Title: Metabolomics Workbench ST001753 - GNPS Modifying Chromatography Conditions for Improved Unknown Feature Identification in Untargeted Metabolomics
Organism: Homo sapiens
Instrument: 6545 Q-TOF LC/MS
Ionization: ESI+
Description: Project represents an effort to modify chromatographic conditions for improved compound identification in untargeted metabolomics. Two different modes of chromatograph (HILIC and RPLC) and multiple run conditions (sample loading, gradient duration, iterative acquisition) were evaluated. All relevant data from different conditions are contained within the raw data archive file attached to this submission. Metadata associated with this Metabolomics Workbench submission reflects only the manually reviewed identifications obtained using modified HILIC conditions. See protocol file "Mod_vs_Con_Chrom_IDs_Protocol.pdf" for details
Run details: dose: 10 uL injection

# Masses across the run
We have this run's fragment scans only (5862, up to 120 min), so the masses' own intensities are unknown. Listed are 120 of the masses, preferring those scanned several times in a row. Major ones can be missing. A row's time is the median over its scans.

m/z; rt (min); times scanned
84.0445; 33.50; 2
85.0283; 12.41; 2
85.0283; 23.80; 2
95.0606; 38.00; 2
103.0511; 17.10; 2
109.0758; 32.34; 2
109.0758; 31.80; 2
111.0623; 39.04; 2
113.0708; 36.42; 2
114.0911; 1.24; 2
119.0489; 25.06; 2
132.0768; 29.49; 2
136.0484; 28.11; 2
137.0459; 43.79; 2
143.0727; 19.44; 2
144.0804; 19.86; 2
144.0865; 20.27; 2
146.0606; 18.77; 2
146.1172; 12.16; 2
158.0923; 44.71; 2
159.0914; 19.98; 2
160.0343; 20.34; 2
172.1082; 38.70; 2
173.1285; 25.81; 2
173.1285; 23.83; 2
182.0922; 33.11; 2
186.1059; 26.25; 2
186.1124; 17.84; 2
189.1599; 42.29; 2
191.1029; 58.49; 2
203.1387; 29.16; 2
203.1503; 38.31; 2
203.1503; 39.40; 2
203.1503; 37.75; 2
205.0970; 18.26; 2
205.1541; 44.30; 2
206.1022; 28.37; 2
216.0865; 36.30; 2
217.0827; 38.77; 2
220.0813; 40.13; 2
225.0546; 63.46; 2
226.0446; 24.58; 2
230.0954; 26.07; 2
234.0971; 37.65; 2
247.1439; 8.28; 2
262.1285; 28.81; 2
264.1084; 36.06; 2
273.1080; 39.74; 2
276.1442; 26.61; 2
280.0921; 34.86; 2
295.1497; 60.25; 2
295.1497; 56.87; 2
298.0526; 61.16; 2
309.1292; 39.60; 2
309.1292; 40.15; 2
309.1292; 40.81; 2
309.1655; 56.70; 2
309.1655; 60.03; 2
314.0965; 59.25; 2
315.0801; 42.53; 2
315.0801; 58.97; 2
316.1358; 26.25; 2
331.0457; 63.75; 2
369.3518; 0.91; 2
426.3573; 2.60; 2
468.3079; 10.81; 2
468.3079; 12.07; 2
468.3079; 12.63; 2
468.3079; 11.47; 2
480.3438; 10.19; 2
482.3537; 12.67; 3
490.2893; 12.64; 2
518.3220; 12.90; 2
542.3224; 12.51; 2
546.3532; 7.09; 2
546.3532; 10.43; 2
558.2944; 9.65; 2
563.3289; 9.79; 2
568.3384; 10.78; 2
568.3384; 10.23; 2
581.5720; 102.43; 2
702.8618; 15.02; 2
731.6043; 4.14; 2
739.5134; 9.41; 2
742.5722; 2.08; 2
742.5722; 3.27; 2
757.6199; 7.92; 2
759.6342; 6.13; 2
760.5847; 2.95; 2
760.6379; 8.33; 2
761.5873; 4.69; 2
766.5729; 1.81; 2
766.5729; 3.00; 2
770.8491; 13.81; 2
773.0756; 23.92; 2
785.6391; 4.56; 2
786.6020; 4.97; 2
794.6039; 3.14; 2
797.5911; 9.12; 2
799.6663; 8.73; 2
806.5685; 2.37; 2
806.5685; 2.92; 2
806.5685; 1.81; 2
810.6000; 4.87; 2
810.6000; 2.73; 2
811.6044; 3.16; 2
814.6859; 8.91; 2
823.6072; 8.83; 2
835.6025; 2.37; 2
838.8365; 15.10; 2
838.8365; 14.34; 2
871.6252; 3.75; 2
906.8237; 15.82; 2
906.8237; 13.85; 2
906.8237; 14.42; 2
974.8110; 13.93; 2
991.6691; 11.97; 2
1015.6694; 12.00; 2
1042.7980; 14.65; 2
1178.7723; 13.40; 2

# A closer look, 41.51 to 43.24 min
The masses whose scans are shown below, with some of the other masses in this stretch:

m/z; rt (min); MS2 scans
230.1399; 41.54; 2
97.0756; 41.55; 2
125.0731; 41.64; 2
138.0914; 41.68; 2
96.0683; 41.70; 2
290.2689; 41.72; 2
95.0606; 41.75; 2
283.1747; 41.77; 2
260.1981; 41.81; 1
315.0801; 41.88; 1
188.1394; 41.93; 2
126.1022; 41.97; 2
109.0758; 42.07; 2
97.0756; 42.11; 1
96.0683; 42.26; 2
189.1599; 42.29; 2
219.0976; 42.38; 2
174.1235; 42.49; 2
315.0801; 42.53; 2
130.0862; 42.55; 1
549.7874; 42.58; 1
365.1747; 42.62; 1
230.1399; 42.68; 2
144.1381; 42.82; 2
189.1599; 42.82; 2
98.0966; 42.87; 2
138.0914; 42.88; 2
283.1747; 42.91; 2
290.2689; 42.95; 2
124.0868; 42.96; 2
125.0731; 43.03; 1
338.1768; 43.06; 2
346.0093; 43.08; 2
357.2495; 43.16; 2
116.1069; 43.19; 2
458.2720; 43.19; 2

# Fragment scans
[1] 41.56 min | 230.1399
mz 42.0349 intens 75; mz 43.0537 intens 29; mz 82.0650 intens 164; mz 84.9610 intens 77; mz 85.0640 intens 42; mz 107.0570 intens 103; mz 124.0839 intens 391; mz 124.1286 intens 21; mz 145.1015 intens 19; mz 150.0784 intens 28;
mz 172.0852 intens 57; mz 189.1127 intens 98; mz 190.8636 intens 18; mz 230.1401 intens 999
Ion formula C12H16N5+; adduct and structure open. A better scan would help confirm this.

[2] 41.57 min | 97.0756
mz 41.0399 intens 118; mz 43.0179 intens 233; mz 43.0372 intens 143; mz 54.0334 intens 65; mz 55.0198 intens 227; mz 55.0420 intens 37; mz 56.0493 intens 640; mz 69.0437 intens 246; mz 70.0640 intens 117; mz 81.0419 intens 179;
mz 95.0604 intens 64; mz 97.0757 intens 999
Ion formula C5H9N2+; adduct and structure open. A better scan would help confirm this.

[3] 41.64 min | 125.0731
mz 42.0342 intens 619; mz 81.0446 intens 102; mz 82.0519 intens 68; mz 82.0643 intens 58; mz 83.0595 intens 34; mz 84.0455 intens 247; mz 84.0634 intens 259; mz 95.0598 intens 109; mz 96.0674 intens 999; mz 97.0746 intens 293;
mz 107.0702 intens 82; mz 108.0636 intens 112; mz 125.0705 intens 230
Ion C6H9N2O+, likely [M+H]+ of C6H8N2O; structure open. (p = 0.72).
Peak assignments:
  42.0342 = C2H4N+ loss of C4H5NO
  81.0446 = C4H5N2+ loss of C2H4O
  82.0643 = C5H8N+ loss of HNCO
  95.0598 = C5H7N2+ loss of CH2O
  125.0705 = C6H9N2O+ (precursor)

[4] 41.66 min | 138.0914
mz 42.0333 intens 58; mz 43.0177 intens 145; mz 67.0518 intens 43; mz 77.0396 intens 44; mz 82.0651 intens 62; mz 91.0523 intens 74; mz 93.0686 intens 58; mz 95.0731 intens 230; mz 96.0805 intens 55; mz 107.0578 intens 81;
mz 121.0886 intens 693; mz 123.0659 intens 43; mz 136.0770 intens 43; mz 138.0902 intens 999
Ion formula C8H12NO+; adduct and structure open. A better scan would help confirm this. (p = 0.98).
Structure candidates for C8H12NO [M]+, most likely first:
  0.07 1-hydroxy-2,3,6-trimethylpyridin-1-ium, Cc1ccc(C)[n+](O)c1C
  0.06 1-hydroxy-3,4,5-trimethylpyridin-1-ium, Cc1c[n+](O)cc(C)c1C
  0.06 1-hydroxy-2,4,5-trimethylpyridin-1-ium, Cc1cc(C)[n+](O)cc1C
  0.05 1-hydroxy-2,4,6-trimethylpyridin-1-ium, Cc1cc(C)[n+](O)c(C)c1
  0.05 1-hydroxy-2,3,4-trimethylpyridin-1-ium, Cc1cc[n+](O)c(C)c1C
  0.71 none of these
Peak assignments:
  42.0333 = C2H4N+ loss of C6H8O
  43.0177 = C2H3O+ loss of C6H9N
  82.0651 = C5H8N+ loss of C3H4O
  96.0805 = C6H10N+ loss of C2H2O
  121.0886 = C8H11N+•
  138.0902 = C8H12NO+ (precursor)

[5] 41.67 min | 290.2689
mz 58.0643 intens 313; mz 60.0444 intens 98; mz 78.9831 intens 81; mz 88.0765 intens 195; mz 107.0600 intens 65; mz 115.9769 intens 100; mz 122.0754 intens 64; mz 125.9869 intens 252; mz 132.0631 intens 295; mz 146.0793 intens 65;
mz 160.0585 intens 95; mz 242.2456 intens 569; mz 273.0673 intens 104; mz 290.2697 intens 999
Ion formula C16H36NO3+; adduct and structure open. A better scan would help confirm this.

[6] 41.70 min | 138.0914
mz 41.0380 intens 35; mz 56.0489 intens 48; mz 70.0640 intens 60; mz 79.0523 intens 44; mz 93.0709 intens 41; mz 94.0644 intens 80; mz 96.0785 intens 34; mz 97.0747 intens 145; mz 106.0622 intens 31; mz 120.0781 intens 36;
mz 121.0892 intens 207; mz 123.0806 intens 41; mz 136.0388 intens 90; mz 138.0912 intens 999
Ion C8H12NO+, likely [M+H]+ of C8H11NO; structure open.

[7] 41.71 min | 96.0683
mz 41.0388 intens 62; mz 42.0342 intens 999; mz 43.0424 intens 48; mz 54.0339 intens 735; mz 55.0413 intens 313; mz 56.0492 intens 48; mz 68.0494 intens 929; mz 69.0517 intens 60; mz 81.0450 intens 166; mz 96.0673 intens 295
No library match. Formula: undetermined. By mass alone: 81.0450 C4H5N2+, 68.0494 C4H6N+, 54.0339 C3H4N+, 42.0342 C2H4N+, 41.0388 C3H5+.

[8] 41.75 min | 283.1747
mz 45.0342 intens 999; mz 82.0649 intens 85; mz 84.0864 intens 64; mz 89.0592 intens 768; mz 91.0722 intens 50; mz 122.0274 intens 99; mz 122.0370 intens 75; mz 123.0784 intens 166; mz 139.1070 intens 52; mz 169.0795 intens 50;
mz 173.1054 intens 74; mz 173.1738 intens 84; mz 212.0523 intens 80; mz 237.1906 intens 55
Likely Hexaethylene glycol, OCCOCCOCCOCCOCCOCCO (C12H26O7, [M+H]+). (p = 0.89). Class: Organooxygen compounds. A better scan would help confirm this.
Structure candidates for C12H26O7 [M+H]+, most likely first:
  0.89 Hexaethylene glycol, OCCOCCOCCOCCOCCOCCO
  0.11 none of these
Peak assignments:
  45.0342 = C2H5O+
  89.0592 = C4H9O2+ from *CCOCCO

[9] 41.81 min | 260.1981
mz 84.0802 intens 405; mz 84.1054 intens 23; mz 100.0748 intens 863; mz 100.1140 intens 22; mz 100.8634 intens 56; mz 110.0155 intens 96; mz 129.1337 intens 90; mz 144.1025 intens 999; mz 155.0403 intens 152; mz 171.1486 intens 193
Ion C12H26N3O3+, likely [M+H]+ of C12H25N3O3; structure open. (p = 0.97). Class: Carboxylic acids and derivatives.
Structure candidates for C12H25N3O3 [M+H]+, most likely first:
  0.22 CC(=O)NCCCNCCCCNCCC(=O)O (in silico)
  0.78 none of these
Peak assignments:
  84.0802 = C5H10N+
  100.0748 = C5H10NO+
  144.1025 = C7H14NO2+
  171.1486 = C9H19N2O+ loss of C3H7NO2

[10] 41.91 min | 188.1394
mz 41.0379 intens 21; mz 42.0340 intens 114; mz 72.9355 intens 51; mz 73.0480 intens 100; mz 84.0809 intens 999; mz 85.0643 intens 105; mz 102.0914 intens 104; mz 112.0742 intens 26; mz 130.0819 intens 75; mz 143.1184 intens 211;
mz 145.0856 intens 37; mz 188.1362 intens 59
Level 3: C8H17N3O2 | [M+H]+ | NIL or isomer | CC(N)=NCCCCC(N)C(=O)O. Belongs to Organic acids and derivatives / Carboxylic acids and derivatives.
Peak assignments:
  42.0340 = C2H4N+
  84.0809 = C5H10N+
  85.0643 = C5H9O+
  102.0914 = C5H12NO+ loss of C3H6N2O
  143.1184 = C7H15N2O+ loss of CH3NO

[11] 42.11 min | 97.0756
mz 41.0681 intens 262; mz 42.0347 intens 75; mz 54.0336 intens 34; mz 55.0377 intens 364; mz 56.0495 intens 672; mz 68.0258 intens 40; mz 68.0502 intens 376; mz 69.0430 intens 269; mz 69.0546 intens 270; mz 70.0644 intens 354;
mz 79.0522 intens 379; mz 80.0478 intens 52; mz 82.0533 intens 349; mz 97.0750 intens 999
Ion formula C5H9N2+; adduct and structure open. A better scan would help confirm this. (p = 0.98).
Peak assignments:
  42.0347 = C2H4N+ loss of C3H5N
  54.0336 = C3H4N+ loss of C2H5N
  56.0495 = C3H6N+ loss of C2H3N
  68.0502 = C4H6N+ loss of CH3N
  70.0644 = C4H8N+ loss of HCN
  97.0750 = C5H9N2+ (precursor)

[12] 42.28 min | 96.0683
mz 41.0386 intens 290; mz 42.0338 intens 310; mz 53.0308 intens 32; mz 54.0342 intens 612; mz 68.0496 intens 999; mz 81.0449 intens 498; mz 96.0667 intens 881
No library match. Formula: undetermined. By mass alone: 81.0449 C4H5N2+, 68.0496 C4H6N+, 54.0342 C3H4N+, 42.0338 C2H4N+, 41.0386 C3H5+.

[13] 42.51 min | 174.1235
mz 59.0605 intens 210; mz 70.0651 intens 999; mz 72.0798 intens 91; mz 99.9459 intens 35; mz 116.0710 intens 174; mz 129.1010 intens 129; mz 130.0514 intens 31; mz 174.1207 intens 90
Ion C7H16N3O2+, likely [M+H]+ of C7H15N3O2; structure open. (p = 0.98). Class: Carboxylic acids and derivatives.
Peak assignments:
  59.0605 = C2H7N2+
  70.0651 = C4H8N+
  72.0798 = C4H10N+
  116.0710 = C5H10NO2+ loss of C2H6N2

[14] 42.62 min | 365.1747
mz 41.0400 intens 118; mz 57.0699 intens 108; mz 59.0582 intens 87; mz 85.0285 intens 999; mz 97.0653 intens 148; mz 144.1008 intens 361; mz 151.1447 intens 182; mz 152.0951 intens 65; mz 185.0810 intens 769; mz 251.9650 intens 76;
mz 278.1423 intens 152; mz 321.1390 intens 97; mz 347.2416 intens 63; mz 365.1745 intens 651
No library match. Formula: undetermined. By mass alone: 97.0653 C6H9O+, 85.0285 C4H5O2+, 57.0699 C4H9+.

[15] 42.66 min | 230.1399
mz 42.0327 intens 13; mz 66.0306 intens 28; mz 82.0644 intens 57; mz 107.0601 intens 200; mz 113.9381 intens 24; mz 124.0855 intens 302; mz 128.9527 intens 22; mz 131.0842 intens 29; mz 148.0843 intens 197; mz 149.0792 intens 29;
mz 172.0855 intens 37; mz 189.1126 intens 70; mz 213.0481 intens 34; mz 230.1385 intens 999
Ion formula C12H16N5+; adduct and structure open. A better scan would help confirm this.

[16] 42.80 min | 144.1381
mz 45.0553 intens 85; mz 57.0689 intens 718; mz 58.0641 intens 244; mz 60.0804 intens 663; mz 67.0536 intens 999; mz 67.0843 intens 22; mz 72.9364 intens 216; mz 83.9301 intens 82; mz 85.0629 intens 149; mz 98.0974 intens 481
Ion C8H18NO+, likely [M+H]+ of C8H17NO; structure open. A better scan would help confirm this. (p = 0.82).
Peak assignments:
  57.0689 = C4H9+ loss of C4H9NO
  58.0641 = C3H8N+ loss of C5H10O
  60.0804 = C3H10N+ loss of C5H8O
  67.0536 = C5H7+

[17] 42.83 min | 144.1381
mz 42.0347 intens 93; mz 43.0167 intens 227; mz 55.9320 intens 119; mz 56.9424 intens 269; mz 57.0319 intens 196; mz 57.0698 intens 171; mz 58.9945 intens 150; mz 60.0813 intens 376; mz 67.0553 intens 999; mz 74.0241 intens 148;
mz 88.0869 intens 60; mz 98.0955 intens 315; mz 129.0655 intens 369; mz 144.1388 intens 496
Ion C8H18NO+, likely [M+H]+ of C8H17NO; structure open.

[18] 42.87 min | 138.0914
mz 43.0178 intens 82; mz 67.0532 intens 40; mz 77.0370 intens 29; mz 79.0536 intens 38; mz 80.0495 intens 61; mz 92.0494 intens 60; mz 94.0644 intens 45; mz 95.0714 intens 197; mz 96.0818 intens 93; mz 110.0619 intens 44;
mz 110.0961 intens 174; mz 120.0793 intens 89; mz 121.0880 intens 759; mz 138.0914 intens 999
Ion C8H12NO+, likely [M+H]+ of C8H11NO; structure open. (p = 0.74).
Structure candidates, most likely first:
  0.25 2,4,6-Trimethylpyridine 1-oxide, Cc1cc(C)[n+]([O-])c(C)c1 as [M+H]+
  0.13 1-hydroxy-2,4,5-trimethylpyridin-1-ium, Cc1cc(C)[n+](O)cc1C as [M]+
  0.09 1-hydroxy-2,3,6-trimethylpyridin-1-ium, Cc1ccc(C)[n+](O)c1C as [M]+
  0.07 1-hydroxy-2,3,4-trimethylpyridin-1-ium, Cc1cc[n+](O)c(C)c1C as [M]+
  0.04 2,3,5-trimethyl-1-oxidopyridin-1-ium, Cc1cc(C)c(C)[n+]([O-])c1 as [M+H]+
  0.42 none of these
Peak assignments:
  43.0178 = C2H3O+ loss of C6H9N
  67.0532 = C5H7+ loss of C3H5NO
  79.0536 = C6H7+ loss of C2H5NO
  80.0495 = C5H6N+ loss of C3H6O
  92.0494 = C6H6N+ loss of C2H6O
  94.0644 = C6H8N+ loss of C2H4O
  110.0961 = C7H12N+ loss of CO
  121.0880 = C8H11N+•
  138.0914 = C8H12NO+ (precursor)

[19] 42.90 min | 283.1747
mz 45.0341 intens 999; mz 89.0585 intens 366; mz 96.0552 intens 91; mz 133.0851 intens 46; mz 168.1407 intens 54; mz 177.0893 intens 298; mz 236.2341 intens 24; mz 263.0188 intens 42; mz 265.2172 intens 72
[M+H]+ of C12H26O7; best candidate, uncertain: Hexaethylene glycol, OCCOCCOCCOCCOCCOCCO. This spectrum alone may not be enough to confirm it. (p = 0.67).
Structure candidates for C12H26O7 [M+H]+, most likely first:
  0.67 Hexaethylene glycol, OCCOCCOCCOCCOCCOCCO
  0.33 none of these
Peak assignments:
  45.0341 = C2H5O+
  133.0851 = C6H13O3+

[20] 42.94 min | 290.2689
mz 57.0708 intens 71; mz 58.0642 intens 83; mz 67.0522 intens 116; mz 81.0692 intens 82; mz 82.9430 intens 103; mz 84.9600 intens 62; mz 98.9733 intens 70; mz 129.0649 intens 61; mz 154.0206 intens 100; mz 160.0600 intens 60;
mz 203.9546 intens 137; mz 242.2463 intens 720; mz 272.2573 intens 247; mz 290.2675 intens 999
Ion C16H36NO3+, likely [M+H]+ of C16H35NO3; structure open.

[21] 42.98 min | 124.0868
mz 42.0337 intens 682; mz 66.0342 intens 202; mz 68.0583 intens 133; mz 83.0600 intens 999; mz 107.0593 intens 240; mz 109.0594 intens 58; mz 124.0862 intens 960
Ion formula C6H10N3+; adduct and structure open. (p = 1.00).
Peak assignments:
  42.0337 = C2H4N+ loss of C4H6N2
  66.0342 = C4H4N+ loss of C2H6N2
  83.0600 = C4H7N2+ loss of C2H3N
  107.0593 = C6H7N2+ loss of NH3
  124.0862 = C6H10N3+ (precursor)

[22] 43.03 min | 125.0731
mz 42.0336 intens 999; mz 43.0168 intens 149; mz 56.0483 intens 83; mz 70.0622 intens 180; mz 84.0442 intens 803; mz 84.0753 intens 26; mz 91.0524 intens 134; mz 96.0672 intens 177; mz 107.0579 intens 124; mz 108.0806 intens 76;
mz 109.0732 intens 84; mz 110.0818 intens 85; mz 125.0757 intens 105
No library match. Formula: undetermined.

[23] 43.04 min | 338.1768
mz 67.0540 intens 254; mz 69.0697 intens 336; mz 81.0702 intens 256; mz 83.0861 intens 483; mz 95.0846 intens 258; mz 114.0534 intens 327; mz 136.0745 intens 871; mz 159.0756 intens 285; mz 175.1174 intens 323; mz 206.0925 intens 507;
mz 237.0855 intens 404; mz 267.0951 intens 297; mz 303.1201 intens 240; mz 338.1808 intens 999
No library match. Formula: undetermined. By mass alone: 83.0861 C6H11+, 81.0702 C6H9+, 69.0697 C5H9+, 67.0540 C5H7+.

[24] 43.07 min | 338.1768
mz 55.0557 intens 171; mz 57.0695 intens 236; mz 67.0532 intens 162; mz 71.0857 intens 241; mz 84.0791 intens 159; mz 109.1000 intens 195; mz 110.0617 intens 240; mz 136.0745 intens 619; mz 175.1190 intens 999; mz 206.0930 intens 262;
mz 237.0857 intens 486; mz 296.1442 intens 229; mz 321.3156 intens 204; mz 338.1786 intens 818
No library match. Formula: undetermined. By mass alone: 71.0857 C5H11+, 57.0695 C4H9+.

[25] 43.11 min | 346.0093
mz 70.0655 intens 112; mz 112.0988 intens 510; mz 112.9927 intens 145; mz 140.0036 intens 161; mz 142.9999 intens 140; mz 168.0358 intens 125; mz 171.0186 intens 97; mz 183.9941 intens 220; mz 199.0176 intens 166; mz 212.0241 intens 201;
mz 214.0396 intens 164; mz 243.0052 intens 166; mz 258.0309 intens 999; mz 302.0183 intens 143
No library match. Formula: undetermined. Neutral losses: CO2 to 302.0183. By mass alone: 70.0655 C4H8N+.

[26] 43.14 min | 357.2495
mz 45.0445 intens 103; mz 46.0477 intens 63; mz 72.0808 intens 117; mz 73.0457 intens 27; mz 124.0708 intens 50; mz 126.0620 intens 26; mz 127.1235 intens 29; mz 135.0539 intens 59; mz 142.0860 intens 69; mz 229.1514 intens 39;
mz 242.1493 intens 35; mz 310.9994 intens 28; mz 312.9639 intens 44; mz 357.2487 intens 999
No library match. Candidate ion formulas, none certain: C17H33N4O4+ 0.09. By mass alone: 142.0860 C7H12NO2+, 127.1235 C7H15N2+, 72.0808 C4H10N+.

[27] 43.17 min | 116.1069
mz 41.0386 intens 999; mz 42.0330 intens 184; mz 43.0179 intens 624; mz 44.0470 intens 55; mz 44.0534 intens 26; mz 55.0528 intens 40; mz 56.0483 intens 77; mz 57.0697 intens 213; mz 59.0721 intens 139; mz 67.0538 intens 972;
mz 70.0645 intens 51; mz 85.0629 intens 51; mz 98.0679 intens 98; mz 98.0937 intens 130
Ion formula C6H14NO+; adduct and structure open. (p = 1.00).
Peak assignments:
  41.0386 = C3H5+ loss of C3H9NO
  42.0330 = C2H4N+ loss of C4H10O
  43.0179 = C2H3O+ loss of C4H11N
  57.0697 = C4H9+ loss of C2H5NO
  67.0538 = C5H7+
  70.0645 = C4H8N+ loss of C2H6O

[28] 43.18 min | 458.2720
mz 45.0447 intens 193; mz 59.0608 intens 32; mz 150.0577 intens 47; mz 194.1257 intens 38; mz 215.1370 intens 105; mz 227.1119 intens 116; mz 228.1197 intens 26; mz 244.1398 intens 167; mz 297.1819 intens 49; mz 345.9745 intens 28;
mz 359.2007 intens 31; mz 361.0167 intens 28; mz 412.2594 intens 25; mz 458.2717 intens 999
Ion C19H36N7O6+, likely [M+H]+ of C19H35N7O6; structure open. (p = 0.92). Class: Polypeptides.
Structure candidates for C19H35N7O6 [M+H]+, most likely first:
  0.16 CC(C)C(NC(=O)C1CCCN1C(=O)C(CCCNC(=N)N)NC(=O)C(N)CO)C(=O)O (in silico)
  0.84 none of these
Peak assignments:
  59.0608 = C2H7N2+
  244.1398 = C9H18N5O3+
  458.2717 = C19H36N7O6+ (precursor)

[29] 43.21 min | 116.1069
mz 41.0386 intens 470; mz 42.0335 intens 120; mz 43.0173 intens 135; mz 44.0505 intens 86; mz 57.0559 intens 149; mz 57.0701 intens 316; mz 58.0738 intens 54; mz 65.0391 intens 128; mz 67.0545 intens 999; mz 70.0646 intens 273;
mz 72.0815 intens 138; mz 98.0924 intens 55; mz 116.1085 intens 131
Ion formula C6H14NO+; adduct and structure open. (p = 1.00).
Peak assignments:
  41.0386 = C3H5+ loss of C3H9NO
  42.0335 = C2H4N+ loss of C4H10O
  43.0173 = C2H3O+ loss of C4H11N
  57.0701 = C4H9+ loss of C2H5NO
  67.0545 = C5H7+
  70.0646 = C4H8N+ loss of C2H6O
  72.0815 = C4H10N+ loss of C2H4O

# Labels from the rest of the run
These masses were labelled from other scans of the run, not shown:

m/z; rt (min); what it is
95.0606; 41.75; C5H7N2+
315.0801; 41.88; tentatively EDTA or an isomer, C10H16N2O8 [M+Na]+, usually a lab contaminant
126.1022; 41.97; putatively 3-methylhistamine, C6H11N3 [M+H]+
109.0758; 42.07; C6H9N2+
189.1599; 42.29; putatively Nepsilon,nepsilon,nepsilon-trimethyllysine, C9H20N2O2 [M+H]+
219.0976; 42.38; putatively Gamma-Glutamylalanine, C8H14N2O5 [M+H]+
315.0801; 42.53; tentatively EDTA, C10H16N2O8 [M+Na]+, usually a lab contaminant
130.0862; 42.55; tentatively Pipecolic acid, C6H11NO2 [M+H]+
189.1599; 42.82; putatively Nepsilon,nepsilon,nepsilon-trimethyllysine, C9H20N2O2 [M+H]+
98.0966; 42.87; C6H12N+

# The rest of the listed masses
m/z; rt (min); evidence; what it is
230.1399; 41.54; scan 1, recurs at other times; probably C12H16N5+ (perhaps background, or a peak's tail)
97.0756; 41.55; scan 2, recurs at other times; probably C5H9N2+ (perhaps background, or a peak's tail)
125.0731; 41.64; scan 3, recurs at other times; probably C6H8N2O [M+H]+ (perhaps background, or a peak's tail)
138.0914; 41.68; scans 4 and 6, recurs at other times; probably C8H11NO [M+H]+ (perhaps background, or a peak's tail)
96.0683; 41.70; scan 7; not assigned
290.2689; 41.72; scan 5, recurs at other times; probably C16H36NO3+ (perhaps background, or a peak's tail)
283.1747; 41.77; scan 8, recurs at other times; likely Hexaethylene glycol, C12H26O7 [M+H]+, usually a lab contaminant (perhaps background, or a peak's tail)
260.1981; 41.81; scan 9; probably C12H25N3O3 [M+H]+
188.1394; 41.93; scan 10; tentatively NIL or an isomer, C8H17N3O2 [M+H]+
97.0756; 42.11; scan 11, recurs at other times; probably C5H9N2+ (perhaps background, or a peak's tail)
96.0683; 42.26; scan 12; not assigned
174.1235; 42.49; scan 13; probably C7H15N3O2 [M+H]+
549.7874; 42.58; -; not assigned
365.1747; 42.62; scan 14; not assigned
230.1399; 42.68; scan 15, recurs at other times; probably C12H16N5+ (perhaps background, or a peak's tail)
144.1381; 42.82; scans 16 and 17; probably C8H17NO [M+H]+
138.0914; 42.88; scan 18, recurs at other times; probably C8H11NO [M+H]+ (perhaps background, or a peak's tail)
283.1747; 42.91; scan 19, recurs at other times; tentatively Hexaethylene glycol, C12H26O7 [M+H]+, usually a lab contaminant (perhaps background, or a peak's tail)
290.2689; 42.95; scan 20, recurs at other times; probably C16H35NO3 [M+H]+ (perhaps background, or a peak's tail)
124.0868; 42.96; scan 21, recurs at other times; C6H10N3+ (perhaps background, or a peak's tail)
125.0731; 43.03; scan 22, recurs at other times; not assigned (perhaps background, or a peak's tail)
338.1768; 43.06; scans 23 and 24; not assigned
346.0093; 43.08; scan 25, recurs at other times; not assigned (perhaps background, or a peak's tail)
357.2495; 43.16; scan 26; not assigned
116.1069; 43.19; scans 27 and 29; C6H14NO+
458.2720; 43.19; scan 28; probably C19H35N7O6 [M+H]+